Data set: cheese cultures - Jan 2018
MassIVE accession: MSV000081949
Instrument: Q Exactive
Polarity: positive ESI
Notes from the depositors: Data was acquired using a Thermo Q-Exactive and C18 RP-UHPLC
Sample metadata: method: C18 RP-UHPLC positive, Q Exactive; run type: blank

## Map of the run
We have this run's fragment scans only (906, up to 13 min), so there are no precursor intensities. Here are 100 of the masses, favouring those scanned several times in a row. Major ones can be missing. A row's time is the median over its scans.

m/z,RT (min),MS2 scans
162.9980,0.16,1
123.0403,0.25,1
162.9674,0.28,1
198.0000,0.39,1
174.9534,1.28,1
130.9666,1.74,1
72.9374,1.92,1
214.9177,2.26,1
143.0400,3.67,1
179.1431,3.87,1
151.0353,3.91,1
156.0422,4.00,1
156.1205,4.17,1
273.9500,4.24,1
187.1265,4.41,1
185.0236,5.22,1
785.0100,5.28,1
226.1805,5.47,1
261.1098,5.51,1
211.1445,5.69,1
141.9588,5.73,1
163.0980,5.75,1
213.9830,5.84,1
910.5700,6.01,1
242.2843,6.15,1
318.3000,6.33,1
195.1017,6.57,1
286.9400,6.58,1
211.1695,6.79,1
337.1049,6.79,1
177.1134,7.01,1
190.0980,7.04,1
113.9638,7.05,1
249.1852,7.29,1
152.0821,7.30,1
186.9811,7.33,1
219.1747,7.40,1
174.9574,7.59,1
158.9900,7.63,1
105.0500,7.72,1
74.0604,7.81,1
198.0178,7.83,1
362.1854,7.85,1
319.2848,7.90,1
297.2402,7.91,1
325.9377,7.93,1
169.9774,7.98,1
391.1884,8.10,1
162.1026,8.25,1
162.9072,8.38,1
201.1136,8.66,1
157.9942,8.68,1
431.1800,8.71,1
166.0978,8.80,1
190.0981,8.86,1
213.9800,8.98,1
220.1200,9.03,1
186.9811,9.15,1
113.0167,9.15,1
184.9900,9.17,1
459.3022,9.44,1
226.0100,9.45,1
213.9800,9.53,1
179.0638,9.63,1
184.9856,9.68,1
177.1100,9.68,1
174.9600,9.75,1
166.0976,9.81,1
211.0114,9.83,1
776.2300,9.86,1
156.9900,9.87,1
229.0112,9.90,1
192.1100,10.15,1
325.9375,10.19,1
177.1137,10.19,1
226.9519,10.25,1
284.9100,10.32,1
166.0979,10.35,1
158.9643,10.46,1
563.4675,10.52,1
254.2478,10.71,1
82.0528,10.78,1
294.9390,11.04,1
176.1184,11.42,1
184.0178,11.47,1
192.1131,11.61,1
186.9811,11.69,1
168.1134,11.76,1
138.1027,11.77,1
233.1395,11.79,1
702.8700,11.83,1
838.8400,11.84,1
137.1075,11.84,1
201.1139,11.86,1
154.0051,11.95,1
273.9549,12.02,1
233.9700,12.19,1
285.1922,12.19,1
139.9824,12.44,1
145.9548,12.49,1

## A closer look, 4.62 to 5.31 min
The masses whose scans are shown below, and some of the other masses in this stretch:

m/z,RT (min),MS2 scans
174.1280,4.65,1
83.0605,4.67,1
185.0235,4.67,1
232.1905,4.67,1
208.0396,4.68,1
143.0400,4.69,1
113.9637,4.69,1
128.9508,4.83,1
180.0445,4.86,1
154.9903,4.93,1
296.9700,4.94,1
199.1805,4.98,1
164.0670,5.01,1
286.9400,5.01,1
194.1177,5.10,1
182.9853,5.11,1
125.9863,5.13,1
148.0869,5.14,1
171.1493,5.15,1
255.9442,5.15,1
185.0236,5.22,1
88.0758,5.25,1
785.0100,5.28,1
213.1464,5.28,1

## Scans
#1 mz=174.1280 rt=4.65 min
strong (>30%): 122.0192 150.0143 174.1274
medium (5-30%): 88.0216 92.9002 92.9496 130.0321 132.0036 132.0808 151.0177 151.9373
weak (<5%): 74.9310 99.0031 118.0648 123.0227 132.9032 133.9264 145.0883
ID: Ion formula probably C12H16N+. The call may need more than this one scan. Some main peaks are unassigned, so the spectrum may be mixed.

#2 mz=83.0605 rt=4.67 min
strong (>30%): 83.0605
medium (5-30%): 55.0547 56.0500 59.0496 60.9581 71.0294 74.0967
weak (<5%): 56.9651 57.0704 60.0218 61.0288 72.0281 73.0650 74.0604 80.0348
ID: Composition C4H7N2+; not identified further. A better scan would help confirm this.

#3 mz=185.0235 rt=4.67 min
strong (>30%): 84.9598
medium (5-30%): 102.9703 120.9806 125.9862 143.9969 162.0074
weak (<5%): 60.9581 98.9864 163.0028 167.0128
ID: Reads as calcium adduct ion (CaC5H9N2O3+).

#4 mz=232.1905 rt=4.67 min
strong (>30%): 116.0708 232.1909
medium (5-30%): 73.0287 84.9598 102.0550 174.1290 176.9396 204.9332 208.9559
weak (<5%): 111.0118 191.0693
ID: Ion formula probably C12H26NO3+. The call may need more than this one scan.
Peak assignments: m/z 73.0287 C3H5O2+; m/z 102.0550 C4H8NO2+; m/z 116.0708 C5H10NO2+; m/z 232.1909 C12H26NO3+ precursor

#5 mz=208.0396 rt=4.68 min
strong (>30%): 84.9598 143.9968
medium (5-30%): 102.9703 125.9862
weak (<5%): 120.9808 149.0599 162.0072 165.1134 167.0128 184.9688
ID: Reads as calcium adduct ion (CaC7H10N3O2+).

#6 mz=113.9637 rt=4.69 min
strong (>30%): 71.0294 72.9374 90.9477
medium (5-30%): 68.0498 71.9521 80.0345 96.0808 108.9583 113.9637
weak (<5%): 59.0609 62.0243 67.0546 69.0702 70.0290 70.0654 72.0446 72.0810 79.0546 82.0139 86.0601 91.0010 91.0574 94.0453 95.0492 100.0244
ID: Reads as iron adduct ion (FeC2H4NO+).

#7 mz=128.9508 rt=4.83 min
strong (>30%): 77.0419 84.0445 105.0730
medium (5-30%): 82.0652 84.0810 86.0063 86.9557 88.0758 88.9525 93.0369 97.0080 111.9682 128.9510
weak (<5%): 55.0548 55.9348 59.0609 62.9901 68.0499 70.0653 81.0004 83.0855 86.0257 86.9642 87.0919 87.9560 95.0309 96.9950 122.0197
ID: Ion formula probably C2H3Cl2O2+. The call may need more than this one scan. Some main peaks are unassigned, so the spectrum may be mixed.

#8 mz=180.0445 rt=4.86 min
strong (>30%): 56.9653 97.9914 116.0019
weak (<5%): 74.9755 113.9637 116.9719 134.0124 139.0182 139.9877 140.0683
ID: Reads as calcium adduct ion (CaC6H10N3O+).

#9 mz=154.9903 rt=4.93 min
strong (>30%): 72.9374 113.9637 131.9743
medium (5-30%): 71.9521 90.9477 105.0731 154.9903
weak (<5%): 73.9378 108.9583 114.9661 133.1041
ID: Likely inorganic or metal-containing ion.

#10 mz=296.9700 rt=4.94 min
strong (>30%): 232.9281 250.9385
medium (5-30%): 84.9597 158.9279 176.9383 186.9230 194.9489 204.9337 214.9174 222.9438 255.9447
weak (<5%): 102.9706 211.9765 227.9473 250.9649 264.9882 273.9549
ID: Likely inorganic or metal-containing ion.

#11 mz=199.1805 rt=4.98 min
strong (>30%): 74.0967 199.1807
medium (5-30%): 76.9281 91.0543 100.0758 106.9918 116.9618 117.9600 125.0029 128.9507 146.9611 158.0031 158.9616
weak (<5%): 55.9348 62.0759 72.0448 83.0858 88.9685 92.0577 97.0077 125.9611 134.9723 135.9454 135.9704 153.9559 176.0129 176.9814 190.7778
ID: Ion formula probably C11H23N2O+.
Candidates for C11H22N2O [M+H]+, with the chance of each: 0.16 3-cyclohexyl-1,1-diethylurea, CCN(CC)C(=O)NC1CCCCC1; 0.84 something else
Peak assignments: m/z 74.0967 C4H12N+; m/z 83.0858 C6H11+; m/z 91.0543 C7H7+; m/z 100.0758 C5H10NO+; m/z 199.1807 C11H23N2O+ precursor

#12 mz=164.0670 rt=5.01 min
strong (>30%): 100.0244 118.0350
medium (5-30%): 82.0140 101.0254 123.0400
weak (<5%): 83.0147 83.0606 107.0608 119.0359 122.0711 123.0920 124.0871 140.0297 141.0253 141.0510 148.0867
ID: Reads as magnesium adduct ion (MgC6H10N3O+).

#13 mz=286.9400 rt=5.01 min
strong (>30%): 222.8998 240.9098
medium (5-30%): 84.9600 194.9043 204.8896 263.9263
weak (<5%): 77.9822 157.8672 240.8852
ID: Likely inorganic or metal-containing ion.

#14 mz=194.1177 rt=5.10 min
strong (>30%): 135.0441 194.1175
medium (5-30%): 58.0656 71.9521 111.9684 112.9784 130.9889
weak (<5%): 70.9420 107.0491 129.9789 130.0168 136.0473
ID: C11H16NO2+; most likely C11H16NO2 as [M]+. No structure assigned.
Candidates for C11H16NO2 [M]+, with the chance of each: 0.48 (4-carboxyphenyl)methyl-trimethylazanium, C[N+](C)(C)Cc1ccc(C(=O)O)cc1; 0.03 (3-carboxyphenyl)methyl-trimethylazanium, C[N+](C)(C)Cc1cccc(C(=O)O)c1; 0.49 something else
Peak assignments: m/z 58.0656 C3H8N+; m/z 107.0491 C7H7O+; m/z 135.0441 C8H7O2+; m/z 194.1175 C11H16NO2+ precursor

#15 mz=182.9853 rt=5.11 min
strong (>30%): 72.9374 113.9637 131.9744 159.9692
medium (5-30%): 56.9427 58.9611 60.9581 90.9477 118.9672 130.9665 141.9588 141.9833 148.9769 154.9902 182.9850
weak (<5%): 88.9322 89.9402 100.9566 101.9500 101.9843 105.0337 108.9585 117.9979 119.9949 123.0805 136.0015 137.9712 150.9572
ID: Likely inorganic or metal-containing ion.

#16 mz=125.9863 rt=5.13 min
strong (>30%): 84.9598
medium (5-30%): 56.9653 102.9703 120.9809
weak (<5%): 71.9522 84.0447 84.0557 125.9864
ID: Reads as calcium adduct ion (CaC3H4NO2+).

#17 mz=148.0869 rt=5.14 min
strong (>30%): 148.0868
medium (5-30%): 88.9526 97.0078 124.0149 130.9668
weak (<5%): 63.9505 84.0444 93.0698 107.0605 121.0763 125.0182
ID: Ion formula probably C8H10N3+. This ion alone may not settle the call.

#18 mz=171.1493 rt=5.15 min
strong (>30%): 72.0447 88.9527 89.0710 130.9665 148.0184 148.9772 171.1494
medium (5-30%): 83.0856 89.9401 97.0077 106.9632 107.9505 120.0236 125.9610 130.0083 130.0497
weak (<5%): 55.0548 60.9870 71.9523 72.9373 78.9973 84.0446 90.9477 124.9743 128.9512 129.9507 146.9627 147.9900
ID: Composition C9H19N2O+; not identified further. Some main peaks are unassigned, so the spectrum may be mixed.

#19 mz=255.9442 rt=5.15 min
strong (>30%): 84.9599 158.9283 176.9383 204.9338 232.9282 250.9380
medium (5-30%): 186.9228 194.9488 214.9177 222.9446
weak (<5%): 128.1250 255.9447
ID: Likely inorganic or metal-containing ion.

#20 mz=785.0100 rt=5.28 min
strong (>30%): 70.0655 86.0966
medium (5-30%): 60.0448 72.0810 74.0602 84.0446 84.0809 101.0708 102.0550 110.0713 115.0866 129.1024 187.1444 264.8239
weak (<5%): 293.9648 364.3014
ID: Low-mass fragments fit 129.1024 C6H13N2O+, 115.0866 C5H11N2O+, 102.0550 C4H8NO2+, 101.0708 C4H9N2O+, 86.0966 C5H12N+, 84.0809 C5H10N+, 84.0446 C4H6NO+, 74.0602 C3H8NO+, 72.0810 C4H10N+, 70.0655 C4H8N+, 60.0448 C2H6NO+. Often a marker: 86.0966 (leucine or isoleucine immonium), 84.0446 (glutamate or glutamine fragment), 70.0655 (proline immonium); isomers are possible.

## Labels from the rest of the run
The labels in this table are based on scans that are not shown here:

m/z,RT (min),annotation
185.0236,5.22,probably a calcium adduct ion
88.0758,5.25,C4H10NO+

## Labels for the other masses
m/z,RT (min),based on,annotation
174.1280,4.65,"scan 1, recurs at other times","tentatively C12H16N+ (the spectrum may be mixed) (perhaps background, or a peak's tail)"
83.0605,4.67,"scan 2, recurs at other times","probably C4H7N2+ (perhaps background, or a peak's tail)"
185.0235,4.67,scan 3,probably a calcium adduct ion
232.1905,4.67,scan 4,tentatively C12H26NO3+
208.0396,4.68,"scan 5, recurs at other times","probably a calcium adduct ion (perhaps background, or a peak's tail)"
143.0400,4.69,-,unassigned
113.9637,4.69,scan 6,probably an iron adduct ion
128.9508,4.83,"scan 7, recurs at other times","tentatively C2H3Cl2O2+ (the spectrum may be mixed) (perhaps background, or a peak's tail)"
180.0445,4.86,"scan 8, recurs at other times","probably a calcium adduct ion (perhaps background, or a peak's tail)"
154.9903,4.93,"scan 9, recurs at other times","probably an inorganic or metal-containing ion (perhaps background, or a peak's tail)"
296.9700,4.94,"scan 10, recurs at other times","probably an inorganic or metal-containing ion (perhaps background, or a peak's tail)"
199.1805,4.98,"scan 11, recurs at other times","tentatively C11H23N2O+ (perhaps background, or a peak's tail)"
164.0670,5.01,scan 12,probably a magnesium adduct ion
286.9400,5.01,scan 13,probably an inorganic or metal-containing ion
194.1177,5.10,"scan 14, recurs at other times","probably C11H16NO2 [M]+ (perhaps background, or a peak's tail)"
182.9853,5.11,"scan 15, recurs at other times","probably an inorganic or metal-containing ion (perhaps background, or a peak's tail)"
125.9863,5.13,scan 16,probably a calcium adduct ion
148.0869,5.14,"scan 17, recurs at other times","tentatively C8H10N3+ (perhaps background, or a peak's tail)"
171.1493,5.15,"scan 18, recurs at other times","probably C9H19N2O+ (the spectrum may be mixed) (perhaps background, or a peak's tail)"
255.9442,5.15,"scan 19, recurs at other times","probably an inorganic or metal-containing ion (perhaps background, or a peak's tail)"
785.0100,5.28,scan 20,unassigned
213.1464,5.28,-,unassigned